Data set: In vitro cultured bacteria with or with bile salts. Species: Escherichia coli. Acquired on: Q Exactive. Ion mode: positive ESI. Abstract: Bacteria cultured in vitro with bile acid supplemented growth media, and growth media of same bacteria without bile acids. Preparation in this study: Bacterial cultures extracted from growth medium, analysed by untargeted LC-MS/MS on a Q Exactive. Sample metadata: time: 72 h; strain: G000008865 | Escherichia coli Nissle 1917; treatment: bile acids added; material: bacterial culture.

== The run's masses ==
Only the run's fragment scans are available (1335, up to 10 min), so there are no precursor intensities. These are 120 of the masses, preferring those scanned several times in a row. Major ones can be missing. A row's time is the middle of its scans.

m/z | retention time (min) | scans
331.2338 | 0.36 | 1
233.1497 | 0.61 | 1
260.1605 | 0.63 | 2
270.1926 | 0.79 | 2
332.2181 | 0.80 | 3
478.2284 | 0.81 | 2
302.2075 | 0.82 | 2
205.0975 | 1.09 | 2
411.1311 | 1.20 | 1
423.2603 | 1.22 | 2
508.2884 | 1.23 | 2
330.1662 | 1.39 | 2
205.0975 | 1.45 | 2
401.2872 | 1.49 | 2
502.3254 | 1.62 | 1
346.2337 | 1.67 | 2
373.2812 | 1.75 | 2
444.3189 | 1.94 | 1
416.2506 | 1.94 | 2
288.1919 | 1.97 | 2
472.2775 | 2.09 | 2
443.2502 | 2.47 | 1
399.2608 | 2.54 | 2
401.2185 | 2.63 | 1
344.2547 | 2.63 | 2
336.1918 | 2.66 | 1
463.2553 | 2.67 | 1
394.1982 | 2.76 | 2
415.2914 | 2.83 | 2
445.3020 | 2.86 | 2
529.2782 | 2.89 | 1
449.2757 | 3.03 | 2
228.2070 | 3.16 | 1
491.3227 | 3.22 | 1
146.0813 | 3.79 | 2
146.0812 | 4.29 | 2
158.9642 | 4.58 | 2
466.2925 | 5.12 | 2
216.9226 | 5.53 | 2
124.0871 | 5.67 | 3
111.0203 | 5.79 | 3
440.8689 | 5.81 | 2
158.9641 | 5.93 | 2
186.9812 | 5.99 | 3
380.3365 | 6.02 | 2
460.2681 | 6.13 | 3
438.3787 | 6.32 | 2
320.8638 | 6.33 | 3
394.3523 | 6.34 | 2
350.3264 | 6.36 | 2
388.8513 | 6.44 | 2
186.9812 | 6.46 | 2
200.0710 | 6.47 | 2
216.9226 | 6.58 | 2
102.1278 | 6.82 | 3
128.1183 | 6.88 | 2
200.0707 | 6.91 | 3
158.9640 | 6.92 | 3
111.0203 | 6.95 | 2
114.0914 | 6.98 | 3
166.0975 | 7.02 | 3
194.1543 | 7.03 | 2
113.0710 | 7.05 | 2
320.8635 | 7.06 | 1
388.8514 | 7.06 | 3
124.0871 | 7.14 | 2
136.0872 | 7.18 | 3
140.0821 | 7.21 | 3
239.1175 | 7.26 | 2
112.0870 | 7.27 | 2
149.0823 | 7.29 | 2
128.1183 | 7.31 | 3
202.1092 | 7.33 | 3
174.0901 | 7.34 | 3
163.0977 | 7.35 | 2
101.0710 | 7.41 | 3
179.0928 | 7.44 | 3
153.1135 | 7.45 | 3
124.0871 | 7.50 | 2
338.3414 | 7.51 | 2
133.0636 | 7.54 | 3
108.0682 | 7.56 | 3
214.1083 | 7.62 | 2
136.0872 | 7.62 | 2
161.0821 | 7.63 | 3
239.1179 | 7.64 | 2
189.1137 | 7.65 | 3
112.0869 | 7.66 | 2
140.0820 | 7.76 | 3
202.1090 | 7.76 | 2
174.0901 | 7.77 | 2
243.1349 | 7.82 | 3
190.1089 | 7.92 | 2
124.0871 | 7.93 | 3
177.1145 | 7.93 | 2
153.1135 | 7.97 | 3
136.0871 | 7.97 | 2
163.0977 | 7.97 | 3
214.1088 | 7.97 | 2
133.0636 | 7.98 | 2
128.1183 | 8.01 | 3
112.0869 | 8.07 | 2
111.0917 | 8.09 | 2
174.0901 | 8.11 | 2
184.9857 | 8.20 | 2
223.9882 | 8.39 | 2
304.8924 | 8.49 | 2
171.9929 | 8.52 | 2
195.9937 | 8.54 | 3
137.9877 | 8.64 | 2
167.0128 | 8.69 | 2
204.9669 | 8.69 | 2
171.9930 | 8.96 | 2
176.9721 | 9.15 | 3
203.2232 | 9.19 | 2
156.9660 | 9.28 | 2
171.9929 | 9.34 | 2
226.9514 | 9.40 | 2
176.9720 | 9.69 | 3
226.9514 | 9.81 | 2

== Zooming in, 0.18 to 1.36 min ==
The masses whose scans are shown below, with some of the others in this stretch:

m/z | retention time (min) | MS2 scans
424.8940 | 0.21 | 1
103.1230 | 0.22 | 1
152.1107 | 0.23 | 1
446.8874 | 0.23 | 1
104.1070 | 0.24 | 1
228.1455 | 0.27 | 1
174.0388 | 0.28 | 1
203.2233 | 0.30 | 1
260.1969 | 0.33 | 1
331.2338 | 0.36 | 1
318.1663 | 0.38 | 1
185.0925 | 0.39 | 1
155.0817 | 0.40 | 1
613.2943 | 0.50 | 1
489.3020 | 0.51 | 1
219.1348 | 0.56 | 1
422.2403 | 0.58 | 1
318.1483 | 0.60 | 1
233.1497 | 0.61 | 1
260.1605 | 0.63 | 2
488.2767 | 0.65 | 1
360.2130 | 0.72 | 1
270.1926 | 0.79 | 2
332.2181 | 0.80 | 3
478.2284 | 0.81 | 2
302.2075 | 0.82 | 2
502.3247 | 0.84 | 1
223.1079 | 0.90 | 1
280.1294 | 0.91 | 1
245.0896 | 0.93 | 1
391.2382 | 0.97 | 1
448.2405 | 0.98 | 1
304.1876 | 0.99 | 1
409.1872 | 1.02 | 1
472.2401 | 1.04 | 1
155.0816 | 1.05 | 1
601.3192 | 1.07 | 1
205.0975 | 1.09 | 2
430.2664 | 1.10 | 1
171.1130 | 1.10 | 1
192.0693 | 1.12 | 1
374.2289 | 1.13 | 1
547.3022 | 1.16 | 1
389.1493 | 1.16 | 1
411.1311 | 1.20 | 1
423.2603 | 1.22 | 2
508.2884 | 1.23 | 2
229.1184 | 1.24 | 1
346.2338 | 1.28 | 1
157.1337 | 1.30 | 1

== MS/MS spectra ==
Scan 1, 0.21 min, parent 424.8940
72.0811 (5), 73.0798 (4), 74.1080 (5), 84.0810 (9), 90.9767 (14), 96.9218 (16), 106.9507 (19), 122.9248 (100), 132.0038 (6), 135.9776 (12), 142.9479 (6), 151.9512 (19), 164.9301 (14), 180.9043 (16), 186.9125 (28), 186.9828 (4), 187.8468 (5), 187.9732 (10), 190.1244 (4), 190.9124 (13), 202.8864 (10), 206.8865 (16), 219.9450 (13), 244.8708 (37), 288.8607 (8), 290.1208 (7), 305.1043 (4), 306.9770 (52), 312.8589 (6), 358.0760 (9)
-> Likely inorganic or metal-containing ion.

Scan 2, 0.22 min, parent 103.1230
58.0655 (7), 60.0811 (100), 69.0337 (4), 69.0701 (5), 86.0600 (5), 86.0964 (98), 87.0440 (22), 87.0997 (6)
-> [M+H]+ of C5H14N2; best candidate, uncertain: Cadaverine, NCCCCCN. Class: Organonitrogen compounds.
Annotated peaks:
- 58.0655: C3H8N+ loss of C2H7N
- 60.0811: C3H10N+ loss of C2H5N
- 86.0964: C5H12N+ loss of NH3
Candidates for C5H14N2 [M+H]+, with the chance of each:
- Cadaverine, NCCCCCN (0.68)
- not listed (0.32)

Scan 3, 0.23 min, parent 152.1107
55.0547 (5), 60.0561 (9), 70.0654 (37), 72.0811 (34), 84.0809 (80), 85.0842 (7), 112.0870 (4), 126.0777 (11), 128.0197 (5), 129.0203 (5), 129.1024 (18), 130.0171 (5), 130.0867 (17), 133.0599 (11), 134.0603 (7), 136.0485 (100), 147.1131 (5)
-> Not annotated.

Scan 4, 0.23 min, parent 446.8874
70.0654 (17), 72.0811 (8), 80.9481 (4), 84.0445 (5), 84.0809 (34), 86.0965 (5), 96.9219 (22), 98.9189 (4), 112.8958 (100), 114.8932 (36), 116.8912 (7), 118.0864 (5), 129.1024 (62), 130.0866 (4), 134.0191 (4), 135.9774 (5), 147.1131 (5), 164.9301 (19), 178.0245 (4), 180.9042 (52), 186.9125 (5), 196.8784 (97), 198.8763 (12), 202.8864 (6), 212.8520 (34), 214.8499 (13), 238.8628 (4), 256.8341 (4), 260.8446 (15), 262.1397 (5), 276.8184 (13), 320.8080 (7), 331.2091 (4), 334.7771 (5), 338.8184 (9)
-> Low-mass fragments fit 147.1131 C6H15N2O2+, 129.1024 C6H13N2O+, 118.0864 C5H12NO2+, 86.0965 C5H12N+, 84.0809 C5H10N+, 72.0811 C4H10N+, 70.0654 C4H8N+.

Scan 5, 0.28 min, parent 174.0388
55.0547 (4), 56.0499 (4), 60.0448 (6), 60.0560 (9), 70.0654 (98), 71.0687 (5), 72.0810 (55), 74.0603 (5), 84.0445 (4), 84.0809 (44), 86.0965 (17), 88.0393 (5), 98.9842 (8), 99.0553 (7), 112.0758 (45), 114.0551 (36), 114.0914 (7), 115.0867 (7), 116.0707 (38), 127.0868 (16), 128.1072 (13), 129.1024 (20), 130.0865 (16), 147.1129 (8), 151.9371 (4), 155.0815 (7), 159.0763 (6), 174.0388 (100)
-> Ion formula probably C5H5N5NaO+. This ion alone may not settle the call. Much of the strong signal is not assigned to this ion.

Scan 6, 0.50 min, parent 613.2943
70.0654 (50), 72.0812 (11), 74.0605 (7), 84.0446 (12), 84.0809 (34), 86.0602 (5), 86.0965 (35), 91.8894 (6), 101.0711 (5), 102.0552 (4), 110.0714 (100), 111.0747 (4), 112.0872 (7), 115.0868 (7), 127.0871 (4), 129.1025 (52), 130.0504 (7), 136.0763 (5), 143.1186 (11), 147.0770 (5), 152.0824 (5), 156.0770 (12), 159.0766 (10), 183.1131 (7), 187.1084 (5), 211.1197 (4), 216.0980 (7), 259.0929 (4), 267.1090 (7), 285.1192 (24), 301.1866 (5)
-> Low-mass fragments fit 159.0766 C6H11N2O3+, 143.1186 C7H15N2O+, 130.0504 C5H8NO3+, 129.1025 C6H13N2O+, 115.0868 C5H11N2O+, 110.0714 C5H8N3+, 86.0965 C5H12N+, 84.0809 C5H10N+, 84.0446 C4H6NO+, 74.0605 C3H8NO+, 72.0812 C4H10N+, 70.0654 C4H8N+. Ranked ion formulas (unconfirmed): C24H45N4O14+, score 0.13.

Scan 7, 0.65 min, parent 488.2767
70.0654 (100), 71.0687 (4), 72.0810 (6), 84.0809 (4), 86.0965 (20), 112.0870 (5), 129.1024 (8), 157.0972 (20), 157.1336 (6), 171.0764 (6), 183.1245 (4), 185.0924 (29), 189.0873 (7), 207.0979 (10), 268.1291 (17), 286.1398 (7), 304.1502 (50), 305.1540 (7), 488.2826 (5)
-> Low-mass fragments fit 171.0764 C7H11N2O3+, 129.1024 C6H13N2O+, 86.0965 C5H12N+, 72.0810 C4H10N+, 70.0654 C4H8N+.

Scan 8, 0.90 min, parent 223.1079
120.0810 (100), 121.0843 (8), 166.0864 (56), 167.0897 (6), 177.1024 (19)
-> Glycyl-L-phenylalanine, C11H14N2O3, [M+H]+, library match (level 2). SMILES NCC(=O)NC(Cc1ccccc1)C(=O)O. Belongs to Organic acids and derivatives > Carboxylic acids and derivatives.
Annotated peaks:
- 120.0810: C8H10N+ phenylalanine immonium
- 166.0864: C9H12NO2+ from *NC(Cc1ccccc1)C(=O)O
- 177.1024: C10H13N2O+ loss of CH2O2

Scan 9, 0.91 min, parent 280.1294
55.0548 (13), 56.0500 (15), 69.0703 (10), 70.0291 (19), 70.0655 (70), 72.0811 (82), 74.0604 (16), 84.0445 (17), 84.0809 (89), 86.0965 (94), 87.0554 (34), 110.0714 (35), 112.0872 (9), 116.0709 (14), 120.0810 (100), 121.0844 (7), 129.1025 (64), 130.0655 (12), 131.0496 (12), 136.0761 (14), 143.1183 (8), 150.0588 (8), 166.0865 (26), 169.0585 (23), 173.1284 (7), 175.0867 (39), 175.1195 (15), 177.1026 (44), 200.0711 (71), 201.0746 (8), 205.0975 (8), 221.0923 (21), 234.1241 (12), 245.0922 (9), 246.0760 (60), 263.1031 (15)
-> Tentatively asparaginyl-phenylalanine, NC(=O)CC(N)C(=O)NC(Cc1ccccc1)C(=O)O or a related isomer (C13H17N3O4, [M+H]+). Class: Carboxylic acids and derivatives.
Annotated peaks:
- 55.0548: C4H7+
- 56.0500: C3H6N+
- 69.0703: C5H9+
- 70.0291: C3H4NO+
- 70.0655: C4H8N+
- 72.0811: C4H10N+
- 74.0604: C3H8NO+
- 84.0445: C4H6NO+ loss of C9H12N2O3
- 84.0809: C5H10N+ loss of C8H8N2O4
- 86.0965: C5H12N+ loss of C8H6N2O4
- 87.0554: C3H7N2O+ loss of C10H11NO3
- 110.0714: C5H8N3+ loss of C8H10O4
- 112.0872: C5H10N3+ loss of C8H8O4
- 116.0709: C5H10NO2+ loss of C8H8N2O2
- 120.0810: C8H10N+ loss of C5H8N2O4
- 129.1025: C6H13N2O+ loss of C7H5NO3
- 130.0655: C9H8N+ loss of C4H10N2O4
- 131.0496: C9H7O+ loss of C4H11N3O3
- 136.0761: C8H10NO+ loss of C5H8N2O3
- 143.1183: C7H15N2O+ loss of C6H3NO3
- 166.0865: C9H12NO2+ loss of C4H6N2O2
- 175.0867: C10H11N2O+ loss of C3H7NO3
- 177.1026: C10H13N2O+ loss of C3H5NO3
- 200.0711: C12H10NO2+
- 205.0975: C11H13N2O2+ loss of C2H5NO2
- 221.0923: C11H13N2O3+ loss of C2H5NO
- 234.1241: C12H16N3O2+ loss of CH2O2
- 245.0922: C13H13N2O3+ loss of H2O + NH3
- 263.1031: C13H15N2O4+ loss of NH3

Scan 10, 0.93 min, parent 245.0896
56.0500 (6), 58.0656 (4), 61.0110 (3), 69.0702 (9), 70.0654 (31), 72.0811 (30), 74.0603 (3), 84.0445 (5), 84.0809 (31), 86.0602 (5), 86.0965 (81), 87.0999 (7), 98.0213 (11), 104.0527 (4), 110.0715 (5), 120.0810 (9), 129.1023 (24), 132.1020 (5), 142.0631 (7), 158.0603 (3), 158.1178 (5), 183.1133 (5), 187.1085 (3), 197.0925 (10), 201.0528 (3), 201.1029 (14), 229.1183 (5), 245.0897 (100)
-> Appears at about the same time as scan 8, and together they fit one molecule, C11H14N2O3, as [M+H]+ there and [M+Na]+ here. The ion is then C11H14N2NaO3+.
Annotated peaks:
- 56.0500: C3H6N+ loss of C8H8NNaO3
- 58.0656: C3H8N+ loss of C8H6NNaO3
- 69.0702: C5H9+ loss of C6H5N2NaO3
- 70.0654: C4H8N+ loss of C7H6NNaO3
- 72.0811: C4H10N+ loss of C7H4NNaO3
- 74.0603: C3H8NO+ loss of C8H6NNaO2
- 84.0445: C4H6NO+ loss of C7H8NNaO2
- 84.0809: C5H10N+ loss of C6H4NNaO3
- 86.0602: C4H8NO+ loss of C7H6NNaO2
- 86.0965: C5H12N+ loss of C6H2NNaO3
- 98.0213: C2H5NNaO2+ loss of C9H9NO
- 120.0810: C8H10N+ loss of C3H4NNaO3
- 142.0631: C8H9NNa+ loss of C3H5NO3
- 158.0603: C10H8NO+
- 197.0925: C9H13N2O3+ loss of C2HNa
- 201.0528: C10H10NaO3+ loss of CH4N2
- 245.0897: C11H14N2NaO3+ precursor

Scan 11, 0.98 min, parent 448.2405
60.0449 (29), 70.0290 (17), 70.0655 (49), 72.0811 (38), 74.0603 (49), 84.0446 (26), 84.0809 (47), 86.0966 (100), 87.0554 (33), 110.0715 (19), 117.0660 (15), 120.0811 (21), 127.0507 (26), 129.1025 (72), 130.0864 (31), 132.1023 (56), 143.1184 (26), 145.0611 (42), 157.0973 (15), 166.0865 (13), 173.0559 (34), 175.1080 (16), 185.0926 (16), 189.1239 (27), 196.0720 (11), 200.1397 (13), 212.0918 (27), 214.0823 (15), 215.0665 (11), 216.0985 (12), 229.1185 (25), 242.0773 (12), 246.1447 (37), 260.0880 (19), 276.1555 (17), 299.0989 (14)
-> Low-mass fragments fit 173.0559 C6H9N2O4+, 157.0973 C7H13N2O2+, 145.0611 C5H9N2O3+, 143.1184 C7H15N2O+, 132.1023 C6H14NO2+, 130.0864 C6H12NO2+, 129.1025 C6H13N2O+, 120.0811 C8H10N+, 117.0660 C4H9N2O2+, 87.0554 C3H7N2O+, 86.0966 C5H12N+, 84.0809 C5H10N+, 84.0446 C4H6NO+, 74.0603 C3H8NO+, 72.0811 C4H10N+, 70.0655 C4H8N+, 70.0290 C3H4NO+, 60.0449 C2H6NO+. Ranked ion formulas (unconfirmed): C18H34N5O8+, score 0.17.

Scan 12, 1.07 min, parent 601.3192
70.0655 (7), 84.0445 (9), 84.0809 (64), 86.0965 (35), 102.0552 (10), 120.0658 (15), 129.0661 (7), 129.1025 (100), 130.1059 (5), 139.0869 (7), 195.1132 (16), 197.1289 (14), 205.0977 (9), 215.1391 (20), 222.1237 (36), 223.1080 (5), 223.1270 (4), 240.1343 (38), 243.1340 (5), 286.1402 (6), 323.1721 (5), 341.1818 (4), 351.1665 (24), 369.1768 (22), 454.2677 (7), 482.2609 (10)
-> Ion C26H45N6O10+, likely [M+H]+ of C26H44N6O10; structure open.
Annotated peaks:
- 70.0655: C4H8N+
- 84.0445: C4H6NO+
- 84.0809: C5H10N+
- 86.0965: C5H12N+
- 102.0552: C4H8NO2+
- 120.0658: C4H10NO3+
- 129.0661: C5H9N2O2+
- 129.1025: C6H13N2O+
- 139.0869: C7H11N2O+
- 195.1132: C10H15N2O2+
- 197.1289: C10H17N2O2+
- 205.0977: C11H13N2O2+
- 215.1391: C10H19N2O3+
- 222.1237: C11H16N3O2+
- 223.1080: C11H15N2O3+
- 240.1343: C11H18N3O3+
- 243.1340: C11H19N2O4+
- 286.1402: C12H20N3O5+
- 454.2677: C21H36N5O6+ loss of C5H9NO4
- 482.2609: C22H36N5O7+ loss of C4H9NO3
Candidates for C26H44N6O10 [M+H]+, with the chance of each:
- CCC(C)C(NC(=O)C(CCC(=O)O)NC(=O)C(CCCCN)NC(=O)C1CCC(=O)N1)C(=O)NC(C(=O)O)C(C)O (in silico) (0.12)
- not listed (0.88)

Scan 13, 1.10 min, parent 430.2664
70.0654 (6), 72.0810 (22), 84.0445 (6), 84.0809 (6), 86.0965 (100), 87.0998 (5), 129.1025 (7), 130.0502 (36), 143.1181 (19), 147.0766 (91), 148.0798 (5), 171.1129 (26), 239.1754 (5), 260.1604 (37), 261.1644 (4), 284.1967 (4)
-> Ion C19H36N5O6+, likely [M+H]+ of C19H35N5O6; structure open. Class: Polypeptides.
Annotated peaks:
- 70.0654: C4H8N+
- 72.0810: C4H10N+
- 84.0445: C4H6NO+
- 84.0809: C5H10N+
- 86.0965: C5H12N+
- 129.1025: C6H13N2O+
- 130.0502: C5H8NO3+
- 143.1181: C7H15N2O+
- 147.0766: C5H11N2O3+
- 171.1129: C8H15N2O2+
- 239.1754: C13H23N2O2+ loss of C6H13N3O4
- 260.1604: C11H22N3O4+ loss of C8H14N2O2
- 284.1967: C14H26N3O3+ loss of C5H10N2O3
Candidates for C19H35N5O6 [M+H]+, with the chance of each:
- CC(C)CC(NC(=O)C(NC(=O)C(C)N)C(C)C)C(=O)NC(CCC(N)=O)C(=O)O (in silico) (0.09)
- CCC(C)C(NC(=O)C(NC(=O)C(C)N)C(C)C)C(=O)NC(CCC(N)=O)C(=O)O (in silico) (0.03)
- not listed (0.88)

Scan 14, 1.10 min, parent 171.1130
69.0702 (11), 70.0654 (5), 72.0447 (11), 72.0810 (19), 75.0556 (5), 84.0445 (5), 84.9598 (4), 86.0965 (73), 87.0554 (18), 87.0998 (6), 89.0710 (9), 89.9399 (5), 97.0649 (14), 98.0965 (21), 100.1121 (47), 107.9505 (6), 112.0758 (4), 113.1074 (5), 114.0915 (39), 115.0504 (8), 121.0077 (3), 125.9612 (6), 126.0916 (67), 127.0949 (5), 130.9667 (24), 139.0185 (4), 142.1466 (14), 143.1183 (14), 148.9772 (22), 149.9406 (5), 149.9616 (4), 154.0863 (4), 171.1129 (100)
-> Ion C8H15N2O2+, likely [M+H]+ of C8H14N2O2; structure open.
Annotated peaks:
- 69.0702: C5H9+ loss of C3H6N2O2
- 70.0654: C4H8N+ loss of C4H7NO2
- 72.0447: C3H6NO+ loss of C5H9NO
- 72.0810: C4H10N+ loss of C4H5NO2
- 75.0556: C2H7N2O+ loss of C6H8O
- 84.0445: C4H6NO+ loss of C4H9NO
- 86.0965: C5H12N+ loss of C3H3NO2
- 87.0554: C3H7N2O+ loss of C5H8O
- 89.0710: C3H9N2O+ loss of C5H6O
- 97.0649: C6H9O+ loss of C2H6N2O
- 98.0965: C6H12N+ loss of C2H3NO2
- 100.1121: C6H14N+ loss of C2HNO2
- 112.0758: C6H10NO+ loss of C2H5NO
- 113.1074: C6H13N2+ loss of C2H2O2
- 114.0915: C6H12NO+ loss of C2H3NO
- 115.0504: C4H7N2O2+ loss of C4H8
- 126.0916: C7H12NO+ loss of CH3NO
- 143.1183: C7H15N2O+ loss of CO
- 154.0863: C8H12NO2+ loss of NH3
- 171.1129: C8H15N2O2+ precursor
Candidates for C8H14N2O2 [M+H]+, with the chance of each:
- 3-(2-methylpropyl)piperazine-2,5-dione, CC(C)CC1NC(=O)CNC1=O (0.07)
- CCC(C)C1NC(=O)CNC1=O (0.03)
- not listed (0.90)

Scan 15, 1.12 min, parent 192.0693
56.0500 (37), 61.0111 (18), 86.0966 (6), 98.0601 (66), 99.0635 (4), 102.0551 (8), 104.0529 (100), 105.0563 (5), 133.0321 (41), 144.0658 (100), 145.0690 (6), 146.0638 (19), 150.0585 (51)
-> N-acetyl-dl-methionine, C7H13NO3S, [M+H]+, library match (level 2). SMILES CSCCC(NC(C)=O)C(=O)O Could also be CCCC(=O)NC(CS)C(=O)O.
Annotated peaks:
- 56.0500: C3H6N+ loss of C4H8O3S
- 61.0111: C2H5S+ loss of C5H9NO3
- 98.0601: C5H8NO+ loss of C2H6O2S
- 102.0551: C4H8NO2+ loss of C3H6OS
- 104.0529: C4H10NS+ loss of C3H4O3
- 133.0321: C5H9O2S+ loss of C2H5NO
- 144.0658: C6H10NO3+ loss of CH4S
- 146.0638: C6H12NOS+ loss of CH2O2
- 150.0585: C5H12NO2S+ loss of C2H2O

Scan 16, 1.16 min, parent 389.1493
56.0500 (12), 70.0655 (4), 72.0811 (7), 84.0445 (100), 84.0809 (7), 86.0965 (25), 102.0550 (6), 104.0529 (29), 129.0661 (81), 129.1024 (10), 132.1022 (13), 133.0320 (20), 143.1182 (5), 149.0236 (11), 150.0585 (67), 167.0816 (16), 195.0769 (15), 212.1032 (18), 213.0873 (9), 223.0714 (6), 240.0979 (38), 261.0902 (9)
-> Ion C15H25N4O6S+, likely [M+H]+ of C15H24N4O6S; structure open.
Annotated peaks:
- 56.0500: C3H6N+
- 70.0655: C4H8N+
- 72.0811: C4H10N+
- 84.0445: C4H6NO+
- 84.0809: C5H10N+
- 86.0965: C5H12N+
- 102.0550: C4H8NO2+
- 104.0529: C4H10NS+
- 129.0661: C5H9N2O2+
- 129.1024: C6H13N2O+
- 132.1022: C6H14NO2+
- 133.0320: C5H9O2S+
- 143.1182: C7H15N2O+
- 149.0236: C8H5O3+
- 150.0585: C5H12NO2S+
- 167.0816: C8H11N2O2+
- 195.0769: C9H11N2O3+ loss of C6H14N2O3S
- 212.1032: C9H14N3O3+ loss of C6H11NO3S
- 213.0873: C9H13N2O4+ loss of C6H12N2O2S
- 223.0714: C10H11N2O4+ loss of C5H14N2O2S
- 240.0979: C10H14N3O4+ loss of C5H11NO2S
- 261.0902: C10H17N2O4S+ loss of C5H8N2O2
Candidates for C15H24N4O6S [M+H]+, with the chance of each:
- CSCCC(NC(=O)C(CCC(N)=O)NC(=O)C1CCC(=O)N1)C(=O)O (in silico) (0.21)
- not listed (0.79)

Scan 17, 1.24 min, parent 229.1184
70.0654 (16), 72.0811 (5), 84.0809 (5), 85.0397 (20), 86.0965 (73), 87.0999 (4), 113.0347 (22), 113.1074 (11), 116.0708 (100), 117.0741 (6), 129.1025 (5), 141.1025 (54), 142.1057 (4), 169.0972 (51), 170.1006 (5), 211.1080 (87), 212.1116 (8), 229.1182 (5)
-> Ion C10H17N2O4+, likely [M+H]+ of C10H16N2O4; structure open. Class: Carboxylic acids and derivatives.
Annotated peaks:
- 70.0654: C4H8N+ loss of C6H9NO4
- 72.0811: C4H10N+ loss of C6H7NO4
- 84.0809: C5H10N+ loss of C5H7NO4
- 85.0397: C3H5N2O+ loss of C7H12O3
- 86.0965: C5H12N+ loss of C5H5NO4
- 113.0347: C4H5N2O2+ loss of C6H12O2
- 113.1074: C6H13N2+ loss of C4H4O4
- 116.0708: C5H10NO2+ loss of C5H7NO2
- 129.1025: C6H13N2O+ loss of C4H4O3
- 141.1025: C7H13N2O+ loss of C3H4O3
- 169.0972: C8H13N2O2+ loss of C2H4O2
- 211.1080: C10H15N2O3+ loss of H2O
- 229.1182: C10H17N2O4+ precursor
Candidates for C10H16N2O4 [M+H]+, with the chance of each:
- CC(C)CC1NC(=O)C(CC(=O)O)NC1=O (0.17)
- 2-(5-butan-2-yl-3,6-dioxopiperazin-2-yl)acetic acid, CCC(C)C1NC(=O)C(CC(=O)O)NC1=O (in silico) (0.04)
- not listed (0.79)

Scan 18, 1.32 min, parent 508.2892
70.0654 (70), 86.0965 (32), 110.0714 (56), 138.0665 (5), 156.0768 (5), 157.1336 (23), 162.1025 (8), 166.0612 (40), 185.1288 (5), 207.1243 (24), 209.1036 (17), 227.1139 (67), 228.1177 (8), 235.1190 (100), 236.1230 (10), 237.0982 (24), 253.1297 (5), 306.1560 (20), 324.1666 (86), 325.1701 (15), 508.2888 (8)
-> Ion C23H38N7O6+, likely [M+H]+ of C23H37N7O6; structure open. Class: Polypeptides.
Annotated peaks:
- 70.0654: C4H8N+
- 86.0965: C5H12N+
- 110.0714: C5H8N3+
- 138.0665: C6H8N3O+
- 156.0768: C6H10N3O2+
- 157.1336: C8H17N2O+
- 162.1025: C9H12N3+
- 166.0612: C7H8N3O2+
- 185.1288: C9H17N2O2+
- 207.1243: C10H15N4O+
- 209.1036: C9H13N4O2+
- 227.1139: C9H15N4O3+
- 237.0982: C10H13N4O3+
- 253.1297: C11H17N4O3+
- 306.1560: C14H20N5O3+
- 324.1666: C14H22N5O4+ loss of C9H16N2O2
- 508.2888: C23H38N7O6+ precursor
Candidates for C23H37N7O6 [M+H]+, with the chance of each:
- CC(C)CC(NC(=O)C(C)N)C(=O)N1CCCC1C(=O)NC(Cc1c[nH]cn1)C(=O)NC(C)C(=O)O (0.28)
- CCC(C)C(NC(=O)C(C)N)C(=O)N1CCCC1C(=O)NC(Cc1cnc[nH]1)C(=O)NC(C)C(=O)O (in silico) (0.08)
- not listed (0.64)

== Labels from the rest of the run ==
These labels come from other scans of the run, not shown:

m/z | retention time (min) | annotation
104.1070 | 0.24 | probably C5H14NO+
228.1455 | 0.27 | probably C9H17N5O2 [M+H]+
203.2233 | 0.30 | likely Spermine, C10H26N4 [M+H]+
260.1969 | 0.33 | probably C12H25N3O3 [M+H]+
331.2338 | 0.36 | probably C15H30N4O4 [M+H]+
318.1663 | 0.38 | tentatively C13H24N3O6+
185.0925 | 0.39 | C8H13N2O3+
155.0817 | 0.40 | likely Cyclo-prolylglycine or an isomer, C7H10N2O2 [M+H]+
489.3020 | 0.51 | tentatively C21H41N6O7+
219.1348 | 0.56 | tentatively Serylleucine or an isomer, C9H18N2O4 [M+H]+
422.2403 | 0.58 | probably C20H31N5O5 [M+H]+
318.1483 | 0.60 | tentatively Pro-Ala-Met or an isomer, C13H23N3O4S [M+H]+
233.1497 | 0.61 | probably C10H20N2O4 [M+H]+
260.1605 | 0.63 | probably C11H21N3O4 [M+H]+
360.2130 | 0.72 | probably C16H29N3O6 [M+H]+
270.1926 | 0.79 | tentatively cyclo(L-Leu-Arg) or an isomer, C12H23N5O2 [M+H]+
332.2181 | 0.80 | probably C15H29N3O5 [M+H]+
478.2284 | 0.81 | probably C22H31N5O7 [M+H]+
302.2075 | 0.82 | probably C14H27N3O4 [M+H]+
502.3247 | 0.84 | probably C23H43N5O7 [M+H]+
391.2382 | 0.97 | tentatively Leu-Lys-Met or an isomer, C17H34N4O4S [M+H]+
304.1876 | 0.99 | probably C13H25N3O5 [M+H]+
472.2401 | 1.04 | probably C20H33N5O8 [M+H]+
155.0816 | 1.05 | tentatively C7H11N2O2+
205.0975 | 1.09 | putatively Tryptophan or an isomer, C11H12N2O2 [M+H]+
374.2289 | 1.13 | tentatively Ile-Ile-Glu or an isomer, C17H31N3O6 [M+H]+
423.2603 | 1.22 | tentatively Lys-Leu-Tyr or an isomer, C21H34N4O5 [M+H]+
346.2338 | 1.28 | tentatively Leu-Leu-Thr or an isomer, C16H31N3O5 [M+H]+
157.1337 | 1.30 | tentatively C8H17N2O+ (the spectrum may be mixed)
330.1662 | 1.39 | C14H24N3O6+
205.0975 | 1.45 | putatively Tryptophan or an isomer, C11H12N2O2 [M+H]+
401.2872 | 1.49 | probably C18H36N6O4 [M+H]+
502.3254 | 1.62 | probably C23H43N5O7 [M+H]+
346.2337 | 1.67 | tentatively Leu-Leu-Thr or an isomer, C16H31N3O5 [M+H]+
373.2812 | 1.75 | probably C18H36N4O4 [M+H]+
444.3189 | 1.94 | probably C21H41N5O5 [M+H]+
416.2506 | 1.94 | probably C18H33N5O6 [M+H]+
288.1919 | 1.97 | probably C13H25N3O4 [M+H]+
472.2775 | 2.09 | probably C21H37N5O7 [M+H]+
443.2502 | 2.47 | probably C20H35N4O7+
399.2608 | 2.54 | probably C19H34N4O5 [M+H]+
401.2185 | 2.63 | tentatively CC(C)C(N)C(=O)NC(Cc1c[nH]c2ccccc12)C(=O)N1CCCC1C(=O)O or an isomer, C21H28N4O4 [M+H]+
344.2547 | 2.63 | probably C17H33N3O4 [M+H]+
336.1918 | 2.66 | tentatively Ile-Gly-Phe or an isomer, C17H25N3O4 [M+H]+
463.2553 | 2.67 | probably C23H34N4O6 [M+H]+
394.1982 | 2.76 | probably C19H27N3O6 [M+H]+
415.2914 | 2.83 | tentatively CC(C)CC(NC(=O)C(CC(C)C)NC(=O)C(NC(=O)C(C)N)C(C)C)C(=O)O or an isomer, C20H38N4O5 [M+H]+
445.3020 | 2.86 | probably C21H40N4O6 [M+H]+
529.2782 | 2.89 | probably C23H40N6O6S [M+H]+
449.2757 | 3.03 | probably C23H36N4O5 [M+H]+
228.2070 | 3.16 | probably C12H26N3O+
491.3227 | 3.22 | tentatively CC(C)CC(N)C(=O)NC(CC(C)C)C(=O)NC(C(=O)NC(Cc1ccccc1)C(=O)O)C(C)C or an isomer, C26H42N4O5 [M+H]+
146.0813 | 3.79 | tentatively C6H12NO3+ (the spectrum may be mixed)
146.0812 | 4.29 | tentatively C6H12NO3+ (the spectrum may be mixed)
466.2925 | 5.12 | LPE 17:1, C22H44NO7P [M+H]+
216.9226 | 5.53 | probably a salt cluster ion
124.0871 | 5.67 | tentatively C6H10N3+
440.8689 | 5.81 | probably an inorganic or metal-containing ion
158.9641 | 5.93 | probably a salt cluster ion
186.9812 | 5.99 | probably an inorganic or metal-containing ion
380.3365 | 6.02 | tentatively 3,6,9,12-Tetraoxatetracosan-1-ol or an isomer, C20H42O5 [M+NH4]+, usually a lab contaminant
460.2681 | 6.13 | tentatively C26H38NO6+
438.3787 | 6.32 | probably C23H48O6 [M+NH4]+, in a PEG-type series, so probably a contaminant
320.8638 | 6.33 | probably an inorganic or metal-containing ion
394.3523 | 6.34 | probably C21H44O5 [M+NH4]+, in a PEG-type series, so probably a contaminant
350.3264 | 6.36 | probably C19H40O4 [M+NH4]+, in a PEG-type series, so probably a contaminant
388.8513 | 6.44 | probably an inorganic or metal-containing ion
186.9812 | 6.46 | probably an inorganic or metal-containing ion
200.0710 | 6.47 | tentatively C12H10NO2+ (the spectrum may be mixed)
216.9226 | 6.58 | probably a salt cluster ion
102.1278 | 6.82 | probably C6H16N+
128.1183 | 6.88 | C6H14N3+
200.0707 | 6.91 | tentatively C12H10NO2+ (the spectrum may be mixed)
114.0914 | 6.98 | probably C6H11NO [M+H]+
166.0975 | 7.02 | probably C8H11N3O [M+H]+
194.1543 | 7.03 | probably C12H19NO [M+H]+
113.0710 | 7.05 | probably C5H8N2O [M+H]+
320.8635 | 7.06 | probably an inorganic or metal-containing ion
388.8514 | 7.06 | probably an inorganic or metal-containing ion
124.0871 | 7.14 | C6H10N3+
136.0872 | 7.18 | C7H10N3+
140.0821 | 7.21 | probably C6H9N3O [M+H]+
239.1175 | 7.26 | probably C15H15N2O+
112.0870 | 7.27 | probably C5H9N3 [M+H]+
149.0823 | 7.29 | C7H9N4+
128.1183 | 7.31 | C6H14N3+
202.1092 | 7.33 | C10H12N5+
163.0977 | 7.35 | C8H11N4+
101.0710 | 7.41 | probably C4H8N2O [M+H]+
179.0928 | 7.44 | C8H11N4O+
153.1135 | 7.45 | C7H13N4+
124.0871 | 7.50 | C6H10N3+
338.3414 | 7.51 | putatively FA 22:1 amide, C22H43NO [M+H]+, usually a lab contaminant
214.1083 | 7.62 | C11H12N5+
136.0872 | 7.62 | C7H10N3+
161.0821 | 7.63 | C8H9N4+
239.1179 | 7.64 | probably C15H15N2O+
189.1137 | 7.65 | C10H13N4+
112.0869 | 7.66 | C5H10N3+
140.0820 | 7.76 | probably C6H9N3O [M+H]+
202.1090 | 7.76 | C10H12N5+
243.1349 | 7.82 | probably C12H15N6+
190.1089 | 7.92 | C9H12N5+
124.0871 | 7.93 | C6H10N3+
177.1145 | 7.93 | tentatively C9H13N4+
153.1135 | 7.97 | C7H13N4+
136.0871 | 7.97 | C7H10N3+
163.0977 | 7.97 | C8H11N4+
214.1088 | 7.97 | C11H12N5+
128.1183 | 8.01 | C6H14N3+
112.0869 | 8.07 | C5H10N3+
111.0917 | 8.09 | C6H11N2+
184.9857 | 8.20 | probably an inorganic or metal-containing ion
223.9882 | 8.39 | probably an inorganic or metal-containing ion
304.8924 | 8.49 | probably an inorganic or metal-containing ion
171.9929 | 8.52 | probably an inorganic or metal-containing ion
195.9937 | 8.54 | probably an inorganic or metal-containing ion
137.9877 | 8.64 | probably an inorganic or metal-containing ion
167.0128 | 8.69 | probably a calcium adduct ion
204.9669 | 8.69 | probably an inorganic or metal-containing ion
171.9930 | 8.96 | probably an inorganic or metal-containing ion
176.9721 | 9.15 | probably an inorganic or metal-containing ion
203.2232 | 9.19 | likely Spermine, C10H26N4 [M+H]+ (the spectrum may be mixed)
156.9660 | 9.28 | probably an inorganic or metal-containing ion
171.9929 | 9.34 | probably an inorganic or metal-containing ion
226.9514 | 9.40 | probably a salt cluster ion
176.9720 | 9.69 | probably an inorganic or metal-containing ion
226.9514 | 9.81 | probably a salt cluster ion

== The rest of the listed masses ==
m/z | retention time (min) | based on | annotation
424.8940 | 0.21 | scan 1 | probably an inorganic or metal-containing ion
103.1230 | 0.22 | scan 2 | tentatively Cadaverine, C5H14N2 [M+H]+
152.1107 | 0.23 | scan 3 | no label
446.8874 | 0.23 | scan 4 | no label
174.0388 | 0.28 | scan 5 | tentatively C5H5N5NaO+ (the spectrum may be mixed)
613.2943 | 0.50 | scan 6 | no label
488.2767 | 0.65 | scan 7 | no label
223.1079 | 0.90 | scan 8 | putatively Glycyl-L-phenylalanine, C11H14N2O3 [M+H]+
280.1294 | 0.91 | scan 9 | tentatively asparaginyl-phenylalanine or an isomer, C13H17N3O4 [M+H]+
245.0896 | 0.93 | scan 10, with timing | probably [M+Na]+ of the molecule that gives 223.1079 (putatively Glycyl-L-phenylalanine)
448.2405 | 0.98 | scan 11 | no label
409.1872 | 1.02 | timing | probably [2M+H]+ of the molecule that gives 205.0975 (putatively Tryptophan or an isomer)
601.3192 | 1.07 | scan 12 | probably C26H44N6O10 [M+H]+
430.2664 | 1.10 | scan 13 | probably C19H35N5O6 [M+H]+
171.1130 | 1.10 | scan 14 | probably C8H14N2O2 [M+H]+
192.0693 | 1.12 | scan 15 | putatively N-acetyl-dl-methionine or an isomer, C7H13NO3S [M+H]+
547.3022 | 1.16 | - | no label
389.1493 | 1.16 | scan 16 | probably C15H24N4O6S [M+H]+
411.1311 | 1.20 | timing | probably [M+Na]+ of the molecule that gives 389.1493 (C15H24N4O6S)
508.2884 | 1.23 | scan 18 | probably C23H37N7O6 [M+H]+
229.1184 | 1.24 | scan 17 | probably C10H16N2O4 [M+H]+
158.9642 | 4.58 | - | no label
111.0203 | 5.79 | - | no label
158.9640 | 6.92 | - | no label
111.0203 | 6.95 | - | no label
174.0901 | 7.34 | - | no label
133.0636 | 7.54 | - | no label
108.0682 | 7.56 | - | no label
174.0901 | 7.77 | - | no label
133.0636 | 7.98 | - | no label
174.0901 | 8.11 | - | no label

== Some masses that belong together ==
- At 0.90 min, 2 masses probably come from one molecule, putatively Glycyl-L-phenylalanine (C11H14N2O3): 223.1079 [M+H]+ and 245.0896 [M+Na]+.
- At 1.09 min, 2 masses probably come from one molecule, putatively Tryptophan or an isomer (C11H12N2O2): 205.0975 [M+H]+ and 409.1872 [2M+H]+.
- At 1.16 min, 2 masses probably come from one molecule, C15H24N4O6S: 389.1493 [M+H]+ and 411.1311 [M+Na]+.